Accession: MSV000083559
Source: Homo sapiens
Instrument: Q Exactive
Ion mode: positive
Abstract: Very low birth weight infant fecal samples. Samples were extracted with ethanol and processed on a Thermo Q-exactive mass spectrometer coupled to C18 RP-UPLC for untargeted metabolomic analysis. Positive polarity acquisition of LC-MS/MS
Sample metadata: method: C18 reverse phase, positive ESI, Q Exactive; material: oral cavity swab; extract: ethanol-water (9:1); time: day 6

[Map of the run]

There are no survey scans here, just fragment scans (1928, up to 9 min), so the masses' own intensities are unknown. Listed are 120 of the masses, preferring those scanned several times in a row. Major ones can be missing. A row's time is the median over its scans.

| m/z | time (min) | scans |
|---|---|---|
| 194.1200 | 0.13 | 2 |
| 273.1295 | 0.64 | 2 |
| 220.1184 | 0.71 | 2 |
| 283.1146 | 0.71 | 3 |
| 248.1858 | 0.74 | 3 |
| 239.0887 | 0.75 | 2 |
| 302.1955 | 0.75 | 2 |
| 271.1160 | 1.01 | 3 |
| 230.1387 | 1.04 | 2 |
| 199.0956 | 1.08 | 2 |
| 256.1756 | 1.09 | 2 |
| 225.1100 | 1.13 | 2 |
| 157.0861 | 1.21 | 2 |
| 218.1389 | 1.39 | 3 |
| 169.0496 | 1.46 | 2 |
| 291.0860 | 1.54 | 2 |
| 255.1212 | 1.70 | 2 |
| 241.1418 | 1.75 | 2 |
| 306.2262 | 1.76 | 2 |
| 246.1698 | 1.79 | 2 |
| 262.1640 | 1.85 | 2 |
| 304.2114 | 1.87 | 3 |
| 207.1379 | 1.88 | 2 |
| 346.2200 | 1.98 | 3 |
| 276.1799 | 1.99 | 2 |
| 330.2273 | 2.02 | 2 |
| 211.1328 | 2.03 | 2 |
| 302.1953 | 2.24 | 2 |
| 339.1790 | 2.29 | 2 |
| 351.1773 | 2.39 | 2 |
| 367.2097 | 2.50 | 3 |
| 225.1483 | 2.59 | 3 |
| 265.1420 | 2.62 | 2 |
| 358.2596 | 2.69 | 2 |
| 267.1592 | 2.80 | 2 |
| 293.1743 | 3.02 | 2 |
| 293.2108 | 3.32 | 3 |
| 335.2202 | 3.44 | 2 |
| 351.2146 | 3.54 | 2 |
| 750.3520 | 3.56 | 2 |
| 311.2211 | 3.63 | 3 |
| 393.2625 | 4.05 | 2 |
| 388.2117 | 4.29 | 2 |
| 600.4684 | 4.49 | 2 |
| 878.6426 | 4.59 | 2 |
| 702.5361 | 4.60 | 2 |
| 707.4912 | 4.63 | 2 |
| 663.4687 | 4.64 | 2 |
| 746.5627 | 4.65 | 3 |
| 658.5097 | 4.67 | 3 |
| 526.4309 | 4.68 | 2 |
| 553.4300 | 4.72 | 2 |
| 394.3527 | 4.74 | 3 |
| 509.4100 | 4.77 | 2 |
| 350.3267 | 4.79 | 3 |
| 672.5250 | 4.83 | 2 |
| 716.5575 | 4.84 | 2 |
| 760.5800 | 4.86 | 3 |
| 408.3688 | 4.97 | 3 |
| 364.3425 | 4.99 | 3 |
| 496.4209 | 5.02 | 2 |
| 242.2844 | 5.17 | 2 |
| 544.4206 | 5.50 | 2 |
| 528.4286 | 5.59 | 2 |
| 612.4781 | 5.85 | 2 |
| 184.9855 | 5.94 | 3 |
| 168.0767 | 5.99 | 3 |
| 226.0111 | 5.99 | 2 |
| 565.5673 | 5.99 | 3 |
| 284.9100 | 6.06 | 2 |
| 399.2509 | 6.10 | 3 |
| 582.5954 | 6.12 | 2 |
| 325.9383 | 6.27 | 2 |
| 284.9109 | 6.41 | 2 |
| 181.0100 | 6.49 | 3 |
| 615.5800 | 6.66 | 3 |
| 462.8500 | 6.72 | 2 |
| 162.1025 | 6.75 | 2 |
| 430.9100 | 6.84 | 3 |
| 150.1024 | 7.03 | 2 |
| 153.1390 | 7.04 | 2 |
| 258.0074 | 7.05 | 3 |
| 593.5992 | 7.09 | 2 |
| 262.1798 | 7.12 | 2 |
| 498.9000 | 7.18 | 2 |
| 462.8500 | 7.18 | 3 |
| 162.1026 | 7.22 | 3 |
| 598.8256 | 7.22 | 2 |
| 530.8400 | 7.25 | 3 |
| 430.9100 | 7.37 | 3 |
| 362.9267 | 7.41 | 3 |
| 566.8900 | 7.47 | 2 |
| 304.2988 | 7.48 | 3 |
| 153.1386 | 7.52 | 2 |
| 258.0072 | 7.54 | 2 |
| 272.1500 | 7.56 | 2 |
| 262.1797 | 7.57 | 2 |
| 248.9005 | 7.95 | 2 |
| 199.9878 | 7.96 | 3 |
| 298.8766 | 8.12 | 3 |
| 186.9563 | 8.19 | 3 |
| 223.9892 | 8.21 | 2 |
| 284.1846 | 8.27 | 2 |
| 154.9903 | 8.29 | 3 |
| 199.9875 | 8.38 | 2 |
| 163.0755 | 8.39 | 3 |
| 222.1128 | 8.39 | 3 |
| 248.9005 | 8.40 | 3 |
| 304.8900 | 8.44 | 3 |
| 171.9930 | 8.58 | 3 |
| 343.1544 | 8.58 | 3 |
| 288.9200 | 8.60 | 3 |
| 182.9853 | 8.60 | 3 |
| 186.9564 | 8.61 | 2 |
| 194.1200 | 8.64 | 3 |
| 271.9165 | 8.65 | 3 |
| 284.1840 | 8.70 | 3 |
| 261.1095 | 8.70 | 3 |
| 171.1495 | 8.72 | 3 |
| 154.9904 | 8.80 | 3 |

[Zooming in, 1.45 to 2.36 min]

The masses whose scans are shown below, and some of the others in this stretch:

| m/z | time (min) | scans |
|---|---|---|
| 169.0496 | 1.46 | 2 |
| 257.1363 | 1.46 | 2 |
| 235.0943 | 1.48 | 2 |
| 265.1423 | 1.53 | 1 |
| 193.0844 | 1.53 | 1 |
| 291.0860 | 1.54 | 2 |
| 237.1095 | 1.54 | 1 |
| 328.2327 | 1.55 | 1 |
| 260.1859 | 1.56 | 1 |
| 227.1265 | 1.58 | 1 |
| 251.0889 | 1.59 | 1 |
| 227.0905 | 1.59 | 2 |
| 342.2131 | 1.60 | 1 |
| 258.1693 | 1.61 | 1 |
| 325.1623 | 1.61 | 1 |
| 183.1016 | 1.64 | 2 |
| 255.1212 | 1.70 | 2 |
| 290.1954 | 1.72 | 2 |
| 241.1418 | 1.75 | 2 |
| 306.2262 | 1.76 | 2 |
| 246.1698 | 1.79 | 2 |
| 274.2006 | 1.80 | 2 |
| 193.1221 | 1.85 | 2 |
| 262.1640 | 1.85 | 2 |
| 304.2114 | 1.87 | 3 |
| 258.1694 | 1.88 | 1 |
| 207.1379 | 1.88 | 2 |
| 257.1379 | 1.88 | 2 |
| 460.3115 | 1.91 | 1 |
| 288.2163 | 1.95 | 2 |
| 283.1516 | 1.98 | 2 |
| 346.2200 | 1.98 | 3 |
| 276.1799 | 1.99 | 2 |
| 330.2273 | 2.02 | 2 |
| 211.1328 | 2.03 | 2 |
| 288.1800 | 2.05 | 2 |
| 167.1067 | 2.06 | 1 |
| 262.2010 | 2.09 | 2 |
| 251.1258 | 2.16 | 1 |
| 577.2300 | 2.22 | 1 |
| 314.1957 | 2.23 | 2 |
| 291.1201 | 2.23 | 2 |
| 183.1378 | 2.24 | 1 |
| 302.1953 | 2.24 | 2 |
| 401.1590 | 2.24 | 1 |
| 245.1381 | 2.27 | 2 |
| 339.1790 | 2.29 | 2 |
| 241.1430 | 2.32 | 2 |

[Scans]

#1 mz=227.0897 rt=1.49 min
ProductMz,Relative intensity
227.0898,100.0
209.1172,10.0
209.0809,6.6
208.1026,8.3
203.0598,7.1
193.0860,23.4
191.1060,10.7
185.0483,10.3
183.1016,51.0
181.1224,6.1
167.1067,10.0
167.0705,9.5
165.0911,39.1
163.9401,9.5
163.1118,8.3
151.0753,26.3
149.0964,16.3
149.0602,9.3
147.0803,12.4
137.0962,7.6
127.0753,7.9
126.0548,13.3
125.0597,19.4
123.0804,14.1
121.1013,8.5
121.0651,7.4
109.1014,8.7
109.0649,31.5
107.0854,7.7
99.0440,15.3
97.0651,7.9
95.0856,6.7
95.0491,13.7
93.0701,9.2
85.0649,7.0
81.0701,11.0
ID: The ion is C9H16NaO5+. Another ion of the same compound would help confirm this.

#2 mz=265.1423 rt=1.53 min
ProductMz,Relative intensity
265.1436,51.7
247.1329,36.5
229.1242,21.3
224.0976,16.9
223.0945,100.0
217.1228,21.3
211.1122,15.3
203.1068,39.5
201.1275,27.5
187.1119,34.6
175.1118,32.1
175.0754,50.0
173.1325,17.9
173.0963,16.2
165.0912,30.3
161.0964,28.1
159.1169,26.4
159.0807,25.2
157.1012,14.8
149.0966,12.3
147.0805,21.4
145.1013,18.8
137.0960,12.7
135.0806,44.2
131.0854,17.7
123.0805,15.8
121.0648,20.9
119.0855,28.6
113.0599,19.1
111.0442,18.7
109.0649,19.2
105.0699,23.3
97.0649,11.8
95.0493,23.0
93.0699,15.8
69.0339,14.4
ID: Likely formula C15H20O4 ([M+H]+, ion C15H21O4+).
Peak assignments:
69.0339: C4H5O+
93.0699: C7H9+
95.0493: C6H7O+
97.0649: C6H9O+
105.0699: C8H9+
109.0649: C7H9O+
111.0442: C6H7O2+
113.0599: C6H9O2+
119.0855: C9H11+
121.0648: C8H9O+
123.0805: C8H11O+
131.0854: C10H11+
135.0806: C9H11O+
137.0960: C9H13O+
145.1013: C11H13+
147.0805: C10H11O+
149.0966: C10H13O+
157.1012: C12H13+
159.0807: C11H11O+
159.1169: C12H15+
161.0964: C11H13O+
165.0912: C10H13O2+
173.0963: C12H13O+ (loss of C3H8O3)
173.1325: C13H17+ (loss of C2H4O4)
175.0754: C11H11O2+ (loss of C4H10O2)
175.1118: C12H15O+ (loss of C3H6O3)
187.1119: C13H15O+ (loss of C2H6O3)
201.1275: C14H17O+ (loss of CH2O2 + H2O)
203.1068: C13H15O2+ (loss of C2H6O2)
211.1122: C15H15O+ (loss of 3 H2O)
217.1228: C14H17O2+ (loss of CH4O2)
247.1329: C15H19O3+ (loss of H2O)
265.1436: C15H21O4+ (precursor)

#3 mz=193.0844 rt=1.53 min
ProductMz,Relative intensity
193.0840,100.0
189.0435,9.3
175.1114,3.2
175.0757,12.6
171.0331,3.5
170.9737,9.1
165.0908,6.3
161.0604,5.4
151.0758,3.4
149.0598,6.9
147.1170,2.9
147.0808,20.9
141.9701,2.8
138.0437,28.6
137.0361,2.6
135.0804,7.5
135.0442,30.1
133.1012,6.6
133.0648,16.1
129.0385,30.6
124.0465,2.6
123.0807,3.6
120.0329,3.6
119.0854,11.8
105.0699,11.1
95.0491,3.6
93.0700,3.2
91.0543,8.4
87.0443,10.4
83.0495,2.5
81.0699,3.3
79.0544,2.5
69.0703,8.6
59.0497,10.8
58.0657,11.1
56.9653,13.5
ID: Best ion formula, uncertain: C9H14NaO3+. The call may need more than this one scan.

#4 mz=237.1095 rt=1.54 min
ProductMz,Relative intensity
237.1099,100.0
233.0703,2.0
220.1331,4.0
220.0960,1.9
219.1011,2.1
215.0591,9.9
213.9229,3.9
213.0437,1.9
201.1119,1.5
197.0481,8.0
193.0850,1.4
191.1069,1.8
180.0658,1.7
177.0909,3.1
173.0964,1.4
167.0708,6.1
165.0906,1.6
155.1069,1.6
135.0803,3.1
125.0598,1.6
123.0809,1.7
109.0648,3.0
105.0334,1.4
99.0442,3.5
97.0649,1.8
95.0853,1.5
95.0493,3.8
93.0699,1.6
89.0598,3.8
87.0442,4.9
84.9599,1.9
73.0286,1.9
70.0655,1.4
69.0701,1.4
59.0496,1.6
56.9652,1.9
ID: Fragments with one fitting formula: 155.1069 C9H15O2+, 125.0598 C7H9O2+, 123.0809 C8H11O+, 99.0442 C5H7O2+, 97.0649 C6H9O+, 95.0853 C7H11+, 95.0493 C6H7O+, 93.0699 C7H9+, 89.0598 C4H9O2+, 87.0442 C4H7O2+, 73.0286 C3H5O2+, 70.0655 C4H8N+, 69.0701 C5H9+, 59.0496 C3H7O+. Commonly read as 89.0598 (polyethylene glycol unit), though other structures fit.

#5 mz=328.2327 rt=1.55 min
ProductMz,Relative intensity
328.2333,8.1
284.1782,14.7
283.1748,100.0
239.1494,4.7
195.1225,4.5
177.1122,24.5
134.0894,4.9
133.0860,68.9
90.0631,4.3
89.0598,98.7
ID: [M+NH4]+ of C14H30O7; best candidate, uncertain: CCOCCOCCOCCOCCOCCOCCO. Likely class: Organooxygen compounds.
Candidates for C14H30O7 [M+NH4]+, with the chance of each:
CCOCCOCCOCCOCCOCCOCCO (0.63)
none of these (0.37)
Peak assignments:
89.0598: C4H9O2+
133.0860: C6H13O3+
177.1122: C8H17O4+
195.1225: C8H19O5+
239.1494: C10H23O6+ (loss of C4H11NO)
283.1748: C12H27O7+ (loss of C2H7N)
328.2333: C14H34NO7+ (precursor)

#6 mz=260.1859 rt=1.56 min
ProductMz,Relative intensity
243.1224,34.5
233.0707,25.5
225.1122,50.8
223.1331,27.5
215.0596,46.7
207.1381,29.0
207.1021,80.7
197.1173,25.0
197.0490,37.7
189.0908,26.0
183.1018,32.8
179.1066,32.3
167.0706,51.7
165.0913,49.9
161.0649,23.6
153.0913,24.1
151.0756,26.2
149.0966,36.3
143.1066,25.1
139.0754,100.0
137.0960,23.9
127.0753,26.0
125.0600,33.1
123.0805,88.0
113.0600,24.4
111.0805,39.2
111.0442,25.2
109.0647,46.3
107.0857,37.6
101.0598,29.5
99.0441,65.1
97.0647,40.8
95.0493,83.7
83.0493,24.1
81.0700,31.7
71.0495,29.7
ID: Likely formula C13H22O4 ([M+NH4]+, ion C13H26NO4+). A better scan would help confirm this.
Peak assignments:
71.0495: C4H7O+
81.0700: C6H9+
83.0493: C5H7O+
95.0493: C6H7O+
97.0647: C6H9O+
99.0441: C5H7O2+
101.0598: C5H9O2+
107.0857: C8H11+
109.0647: C7H9O+
111.0442: C6H7O2+
111.0805: C7H11O+
113.0600: C6H9O2+
123.0805: C8H11O+
125.0600: C7H9O2+
127.0753: C7H11O2+
137.0960: C9H13O+
139.0754: C8H11O2+
143.1066: C8H15O2+
149.0966: C10H13O+
165.0913: C10H13O2+
179.1066: C11H15O2+
183.1018: C10H15O3+
197.1173: C11H17O3+
207.1381: C13H19O2+ (loss of 2 H2O + NH3)

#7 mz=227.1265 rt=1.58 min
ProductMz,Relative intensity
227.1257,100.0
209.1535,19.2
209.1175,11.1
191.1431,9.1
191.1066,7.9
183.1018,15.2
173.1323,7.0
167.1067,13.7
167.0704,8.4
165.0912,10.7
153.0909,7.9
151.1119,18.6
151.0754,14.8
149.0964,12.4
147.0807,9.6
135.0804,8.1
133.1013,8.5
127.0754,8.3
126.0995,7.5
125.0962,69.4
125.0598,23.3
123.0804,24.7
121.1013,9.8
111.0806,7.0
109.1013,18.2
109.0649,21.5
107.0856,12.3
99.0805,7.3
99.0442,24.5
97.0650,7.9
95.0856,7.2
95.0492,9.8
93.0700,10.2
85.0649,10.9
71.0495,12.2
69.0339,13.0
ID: Tentative formulas, best first: C12H19O4+, score 0.84. If C12H19O4+: fragments: 209.1175 C12H17O3+, 191.1066 C12H15O2+, 183.1018 C10H15O3+, 167.1067 C10H15O2+, 167.0704 C9H11O3+, 165.0912 C10H13O2+, 153.0909 C9H13O2+, 151.1119 C10H15O+, 151.0754 C9H11O2+, 149.0964 C10H13O+, 147.0807 C10H11O+, 135.0804 C9H11O+, 133.1013 C10H13+, 127.0754 C7H11O2+, 125.0962 C8H13O+, 125.0598 C7H9O2+, 123.0804 C8H11O+, 121.1013 C9H13+, 111.0806 C7H11O+, 109.1013 C8H13+, 109.0649 C7H9O+, 107.0856 C8H11+, 99.0805 C6H11O+, 99.0442 C5H7O2+, 97.0650 C6H9O+, 95.0856 C7H11+, 95.0492 C6H7O+, 93.0700 C7H9+, 85.0649 C5H9O+, 71.0495 C4H7O+, 69.0339 C4H5O+. Precursor loses 2 H2O to 191.1066, C2H4O2 to 167.1067.

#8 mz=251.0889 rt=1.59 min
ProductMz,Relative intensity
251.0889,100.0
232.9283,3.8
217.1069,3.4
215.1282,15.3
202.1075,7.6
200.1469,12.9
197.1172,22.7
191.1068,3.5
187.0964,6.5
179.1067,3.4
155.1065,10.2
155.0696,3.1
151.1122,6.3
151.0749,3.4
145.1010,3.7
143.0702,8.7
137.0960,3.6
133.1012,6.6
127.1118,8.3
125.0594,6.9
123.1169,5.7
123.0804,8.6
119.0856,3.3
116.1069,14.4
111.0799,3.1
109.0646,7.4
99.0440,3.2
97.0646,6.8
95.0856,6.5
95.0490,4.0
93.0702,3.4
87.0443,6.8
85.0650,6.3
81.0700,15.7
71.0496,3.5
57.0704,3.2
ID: Likely formula C11H16O5 ([M+Na]+, ion C11H16NaO5+). A better scan would help confirm this.
Peak assignments:
57.0704: C4H9+
71.0496: C4H7O+
81.0700: C6H9+
85.0650: C5H9O+
87.0443: C4H7O2+
93.0702: C7H9+
95.0490: C6H7O+
95.0856: C7H11+
97.0646: C6H9O+
99.0440: C5H7O2+
109.0646: C7H9O+
111.0799: C7H11O+
119.0856: C9H11+
123.0804: C8H11O+
123.1169: C9H15+
125.0594: C7H9O2+
127.1118: C8H15O+
133.1012: C10H13+
137.0960: C9H13O+
143.0702: C7H11O3+
151.0749: C9H11O2+
155.0696: C8H11O3+ (loss of C3H5NaO2)
155.1065: C9H15O2+ (loss of C2HNaO3)
187.0964: C9H15O4+ (loss of C2HNaO)
251.0889: C11H16NaO5+ (precursor)

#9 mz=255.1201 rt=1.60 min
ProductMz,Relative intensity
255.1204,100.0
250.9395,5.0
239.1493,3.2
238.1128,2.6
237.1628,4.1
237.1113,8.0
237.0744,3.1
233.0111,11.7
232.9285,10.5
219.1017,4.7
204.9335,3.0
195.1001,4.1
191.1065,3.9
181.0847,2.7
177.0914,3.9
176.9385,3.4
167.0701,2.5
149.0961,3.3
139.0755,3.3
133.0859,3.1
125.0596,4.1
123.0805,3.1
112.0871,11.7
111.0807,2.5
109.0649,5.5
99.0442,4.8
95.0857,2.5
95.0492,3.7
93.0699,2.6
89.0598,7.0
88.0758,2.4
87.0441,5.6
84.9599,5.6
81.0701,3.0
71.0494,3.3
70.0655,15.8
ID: Precursor loses C2H4O2 to 195.1001. Fragments with one fitting formula: 111.0807 C7H11O+, 99.0442 C5H7O2+, 95.0857 C7H11+, 93.0699 C7H9+, 89.0598 C4H9O2+, 88.0758 C4H10NO+, 87.0441 C4H7O2+, 81.0701 C6H9+, 71.0494 C4H7O+, 70.0655 C4H8N+. Commonly read as 89.0598 (polyethylene glycol unit), 70.0655 (proline immonium), though other structures fit.

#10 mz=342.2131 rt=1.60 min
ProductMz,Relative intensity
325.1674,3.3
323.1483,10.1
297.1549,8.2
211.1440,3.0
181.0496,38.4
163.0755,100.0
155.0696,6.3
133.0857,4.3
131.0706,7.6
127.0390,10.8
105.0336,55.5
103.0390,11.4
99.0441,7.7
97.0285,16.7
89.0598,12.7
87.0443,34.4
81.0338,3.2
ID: Likely formula C14H28O8 ([M+NH4]+, ion C14H32NO8+). A better scan would help confirm this.
Candidates for C14H28O8 [M+NH4]+, with the chance of each:
CCOC(=O)COCCOCCOCCOCCOCCO (0.10)
none of these (0.90)
Peak assignments:
87.0443: C4H7O2+
89.0598: C4H9O2+
97.0285: C5H5O2+
99.0441: C5H7O2+
103.0390: C4H7O3+
105.0336: C7H5O+
127.0390: C6H7O3+
131.0706: C6H11O3+
133.0857: C6H13O3+
155.0696: C8H11O3+
163.0755: C10H11O2+
181.0496: C9H9O4+
297.1549: C12H25O8+ (loss of C2H7N)

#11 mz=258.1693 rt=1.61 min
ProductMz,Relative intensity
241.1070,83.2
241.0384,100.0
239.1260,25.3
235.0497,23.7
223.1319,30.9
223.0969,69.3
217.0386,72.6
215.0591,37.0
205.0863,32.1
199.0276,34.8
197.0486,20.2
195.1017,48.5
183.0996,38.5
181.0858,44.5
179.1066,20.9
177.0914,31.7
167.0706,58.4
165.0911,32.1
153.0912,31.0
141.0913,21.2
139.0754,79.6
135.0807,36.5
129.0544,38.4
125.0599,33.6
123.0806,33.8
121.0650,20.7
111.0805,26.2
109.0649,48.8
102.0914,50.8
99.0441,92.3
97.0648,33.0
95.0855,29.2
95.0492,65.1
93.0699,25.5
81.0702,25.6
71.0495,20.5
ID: The ion is C13H24NO4+.
Peak assignments:
71.0495: C4H7O+
81.0702: C6H9+
93.0699: C7H9+
95.0492: C6H7O+
95.0855: C7H11+
97.0648: C6H9O+
99.0441: C5H7O2+
109.0649: C7H9O+
111.0805: C7H11O+
121.0650: C8H9O+
123.0806: C8H11O+
125.0599: C7H9O2+
129.0544: C6H9O3+
135.0807: C9H11O+
139.0754: C8H11O2+
141.0913: C8H13O2+
153.0912: C9H13O2+
165.0911: C10H13O2+
177.0914: C11H13O2+
179.1066: C11H15O2+
181.0858: C10H13O3+
195.1017: C11H15O3+
223.1319: C13H19O3+ (loss of H2O + NH3)

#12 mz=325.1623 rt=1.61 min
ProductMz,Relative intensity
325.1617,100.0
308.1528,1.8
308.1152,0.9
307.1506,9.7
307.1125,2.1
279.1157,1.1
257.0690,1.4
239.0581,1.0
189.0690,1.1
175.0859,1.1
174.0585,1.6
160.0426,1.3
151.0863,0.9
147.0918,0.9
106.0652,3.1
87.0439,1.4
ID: Best ion formula, uncertain: C15H26NaO6+. A better scan would help confirm this.

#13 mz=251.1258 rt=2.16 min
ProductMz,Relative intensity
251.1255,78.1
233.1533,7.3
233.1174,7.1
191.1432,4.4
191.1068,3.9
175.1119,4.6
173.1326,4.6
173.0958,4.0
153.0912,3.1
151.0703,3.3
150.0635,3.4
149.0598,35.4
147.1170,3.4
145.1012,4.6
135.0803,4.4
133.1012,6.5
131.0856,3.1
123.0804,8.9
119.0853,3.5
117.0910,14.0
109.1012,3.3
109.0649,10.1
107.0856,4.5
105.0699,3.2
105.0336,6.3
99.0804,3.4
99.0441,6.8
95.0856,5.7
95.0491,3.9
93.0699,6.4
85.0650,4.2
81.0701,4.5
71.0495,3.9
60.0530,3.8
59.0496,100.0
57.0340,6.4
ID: The ion is C12H20NaO4+. Another ion of the same compound would help confirm this.
Peak assignments:
57.0340: C3H5O+
59.0496: C3H7O+
81.0701: C6H9+
85.0650: C5H9O+
93.0699: C7H9+
95.0856: C7H11+
99.0441: C5H7O2+
105.0336: C7H5O+
107.0856: C8H11+
109.0649: C7H9O+
117.0910: C6H13O2+
123.0804: C8H11O+
133.1012: C10H13+
135.0803: C9H11O+
145.1012: C11H13+
149.0598: C9H9O2+
175.1119: C12H15O+
251.1255: C12H20NaO4+ (precursor)

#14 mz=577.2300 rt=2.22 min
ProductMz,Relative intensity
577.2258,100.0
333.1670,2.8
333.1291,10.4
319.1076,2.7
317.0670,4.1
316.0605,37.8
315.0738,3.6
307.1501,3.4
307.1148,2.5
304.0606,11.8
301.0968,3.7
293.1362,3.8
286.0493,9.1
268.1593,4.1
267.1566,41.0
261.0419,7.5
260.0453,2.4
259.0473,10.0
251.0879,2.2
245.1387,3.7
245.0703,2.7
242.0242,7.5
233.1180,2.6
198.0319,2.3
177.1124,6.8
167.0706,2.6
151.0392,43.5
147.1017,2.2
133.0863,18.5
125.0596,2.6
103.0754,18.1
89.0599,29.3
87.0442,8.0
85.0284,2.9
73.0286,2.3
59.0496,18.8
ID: Best ion formula, uncertain: C29H37O12+. A better scan would help confirm this.
Peak assignments:
59.0496: C3H7O+
73.0286: C3H5O2+
85.0284: C4H5O2+
87.0442: C4H7O2+
89.0599: C4H9O2+
103.0754: C5H11O2+
125.0596: C7H9O2+
133.0863: C6H13O3+
147.1017: C7H15O3+
151.0392: C8H7O3+
167.0706: C9H11O3+
177.1124: C8H17O4+
233.1180: C14H17O3+
245.1387: C12H21O5+
317.0670: C16H13O7+
577.2258: C29H37O12+ (precursor)

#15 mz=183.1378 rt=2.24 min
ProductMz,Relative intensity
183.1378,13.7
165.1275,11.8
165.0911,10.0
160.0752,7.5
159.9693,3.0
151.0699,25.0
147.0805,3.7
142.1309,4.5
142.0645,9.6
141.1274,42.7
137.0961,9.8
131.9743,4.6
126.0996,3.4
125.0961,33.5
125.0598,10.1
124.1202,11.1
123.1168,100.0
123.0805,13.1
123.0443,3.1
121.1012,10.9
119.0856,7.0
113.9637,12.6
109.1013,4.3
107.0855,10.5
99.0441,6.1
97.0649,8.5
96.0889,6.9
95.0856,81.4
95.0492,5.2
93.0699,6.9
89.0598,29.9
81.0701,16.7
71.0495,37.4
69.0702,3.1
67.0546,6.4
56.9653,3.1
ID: Likely formula C11H18O2 ([M+H]+, ion C11H19O2+).
Peak assignments:
67.0546: C5H7+
71.0495: C4H7O+
81.0701: C6H9+
93.0699: C7H9+ (loss of C4H10O2)
95.0492: C6H7O+ (loss of C5H12O)
95.0856: C7H11+ (loss of C4H8O2)
97.0649: C6H9O+ (loss of C5H10O)
99.0441: C5H7O2+ (loss of C6H12)
107.0855: C8H11+ (loss of C3H8O2)
109.1013: C8H13+ (loss of C3H6O2)
119.0856: C9H11+
121.1012: C9H13+ (loss of C2H6O2)
123.0805: C8H11O+ (loss of C3H8O)
123.1168: C9H15+ (loss of C2H4O2)
125.0598: C7H9O2+ (loss of C4H10)
125.0961: C8H13O+ (loss of C3H6O)
137.0961: C9H13O+ (loss of C2H6O)
141.1274: C9H17O+ (loss of C2H2O)
165.1275: C11H17O+ (loss of H2O)
183.1378: C11H19O2+ (precursor)

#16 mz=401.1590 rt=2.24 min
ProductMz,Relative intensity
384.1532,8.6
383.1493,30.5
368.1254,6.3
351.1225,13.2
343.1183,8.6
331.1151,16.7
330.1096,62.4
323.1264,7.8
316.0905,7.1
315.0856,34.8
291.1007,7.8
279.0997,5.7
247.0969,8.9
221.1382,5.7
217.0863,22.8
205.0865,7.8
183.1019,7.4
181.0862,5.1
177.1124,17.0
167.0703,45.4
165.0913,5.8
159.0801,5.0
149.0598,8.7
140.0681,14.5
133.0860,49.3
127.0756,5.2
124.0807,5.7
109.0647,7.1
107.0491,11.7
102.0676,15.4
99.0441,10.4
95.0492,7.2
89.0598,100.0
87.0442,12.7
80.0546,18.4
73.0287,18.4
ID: Reads as calcium adduct ion (CaC16H29N2O7+).

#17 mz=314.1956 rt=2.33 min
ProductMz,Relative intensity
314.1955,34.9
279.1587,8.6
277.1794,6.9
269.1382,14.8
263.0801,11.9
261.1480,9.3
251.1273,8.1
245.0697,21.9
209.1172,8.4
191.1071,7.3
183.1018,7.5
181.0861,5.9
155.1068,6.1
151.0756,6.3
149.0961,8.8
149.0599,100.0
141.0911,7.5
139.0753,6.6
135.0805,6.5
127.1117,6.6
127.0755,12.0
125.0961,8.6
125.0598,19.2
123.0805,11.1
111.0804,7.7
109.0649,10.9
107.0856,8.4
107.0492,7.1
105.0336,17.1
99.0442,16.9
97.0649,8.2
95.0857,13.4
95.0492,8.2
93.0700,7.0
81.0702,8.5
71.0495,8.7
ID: Best ion formula, uncertain: C16H28NO5+.
Peak assignments:
71.0495: C4H7O+
81.0702: C6H9+
93.0700: C7H9+
95.0492: C6H7O+
95.0857: C7H11+
97.0649: C6H9O+
99.0442: C5H7O2+
105.0336: C7H5O+
107.0492: C7H7O+
107.0856: C8H11+
109.0649: C7H9O+
111.0804: C7H11O+
123.0805: C8H11O+
125.0598: C7H9O2+
125.0961: C8H13O+
127.0755: C7H11O2+
127.1117: C8H15O+
135.0805: C9H11O+
139.0753: C8H11O2+
141.0911: C8H13O2+
149.0599: C9H9O2+
149.0961: C10H13O+
151.0756: C9H11O2+
155.1068: C9H15O2+
181.0861: C10H13O3+
183.1018: C10H15O3+
209.1172: C12H17O3+
251.1273: C14H19O4+
261.1480: C16H21O3+ (loss of 2 H2O + NH3)
269.1382: C14H21O5+ (loss of C2H7N)
279.1587: C16H23O4+ (loss of H2O + NH3)
314.1955: C16H28NO5+ (precursor)

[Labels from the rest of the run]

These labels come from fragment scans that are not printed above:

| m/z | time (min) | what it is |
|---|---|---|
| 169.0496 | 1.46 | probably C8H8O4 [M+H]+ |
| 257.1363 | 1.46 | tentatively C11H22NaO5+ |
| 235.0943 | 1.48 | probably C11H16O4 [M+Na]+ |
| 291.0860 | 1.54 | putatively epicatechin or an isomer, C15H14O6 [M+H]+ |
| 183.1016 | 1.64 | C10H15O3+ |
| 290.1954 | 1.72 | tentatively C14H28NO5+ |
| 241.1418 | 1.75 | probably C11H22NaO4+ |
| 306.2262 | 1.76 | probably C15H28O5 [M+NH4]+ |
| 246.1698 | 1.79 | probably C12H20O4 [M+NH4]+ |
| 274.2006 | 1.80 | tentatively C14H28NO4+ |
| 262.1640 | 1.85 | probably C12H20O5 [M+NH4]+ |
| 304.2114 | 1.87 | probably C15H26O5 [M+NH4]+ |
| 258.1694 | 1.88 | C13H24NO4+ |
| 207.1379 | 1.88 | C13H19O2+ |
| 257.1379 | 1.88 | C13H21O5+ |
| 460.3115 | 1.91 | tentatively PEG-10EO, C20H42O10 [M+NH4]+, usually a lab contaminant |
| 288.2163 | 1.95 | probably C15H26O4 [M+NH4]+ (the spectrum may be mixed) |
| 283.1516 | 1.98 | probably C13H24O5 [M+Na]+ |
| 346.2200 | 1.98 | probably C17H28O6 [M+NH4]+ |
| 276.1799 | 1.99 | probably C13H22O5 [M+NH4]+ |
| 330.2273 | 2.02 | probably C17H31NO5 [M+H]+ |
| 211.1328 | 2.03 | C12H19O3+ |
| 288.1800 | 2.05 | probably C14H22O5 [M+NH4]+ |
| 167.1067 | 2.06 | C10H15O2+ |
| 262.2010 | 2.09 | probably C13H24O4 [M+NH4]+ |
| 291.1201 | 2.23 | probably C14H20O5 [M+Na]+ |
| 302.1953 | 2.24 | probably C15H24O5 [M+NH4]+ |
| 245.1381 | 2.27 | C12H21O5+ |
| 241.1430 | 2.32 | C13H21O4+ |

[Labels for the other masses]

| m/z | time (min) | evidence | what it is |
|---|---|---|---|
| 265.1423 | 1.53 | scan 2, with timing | probably C15H20O4 [M+H]+, though it may just be [M+Na]+ of the molecule that gives 260.1859 (C13H22O4) |
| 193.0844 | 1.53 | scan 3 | tentatively C9H14NaO3+ |
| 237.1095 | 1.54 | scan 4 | no label |
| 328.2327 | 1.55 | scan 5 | tentatively CCOCCOCCOCCOCCOCCOCCO, C14H30O7 [M+NH4]+, usually a lab contaminant |
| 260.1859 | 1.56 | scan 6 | probably C13H22O4 [M+NH4]+ |
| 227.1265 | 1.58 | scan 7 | no label |
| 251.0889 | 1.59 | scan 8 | probably C11H16O5 [M+Na]+ |
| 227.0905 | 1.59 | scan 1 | probably C9H16NaO5+ |
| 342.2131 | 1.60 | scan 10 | probably C14H28O8 [M+NH4]+ |
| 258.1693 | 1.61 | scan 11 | C13H24NO4+ |
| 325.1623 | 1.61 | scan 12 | tentatively C15H26NaO6+ |
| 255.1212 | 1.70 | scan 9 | no label |
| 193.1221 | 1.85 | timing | probably [M+H-2H2O]+ of the molecule that gives 246.1698 (C12H20O4) |
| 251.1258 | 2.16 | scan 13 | probably C12H20NaO4+ |
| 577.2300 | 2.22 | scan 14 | tentatively C29H37O12+ |
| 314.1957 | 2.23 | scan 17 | tentatively C16H28NO5+ |
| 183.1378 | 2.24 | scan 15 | probably C11H18O2 [M+H]+ |
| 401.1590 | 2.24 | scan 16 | probably a calcium adduct ion |
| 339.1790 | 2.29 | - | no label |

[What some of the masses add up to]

- At 1.79 min, 2 masses probably come from one molecule, C12H20O4: 246.1698 [M+NH4]+ and 193.1221 [M+H-2H2O]+.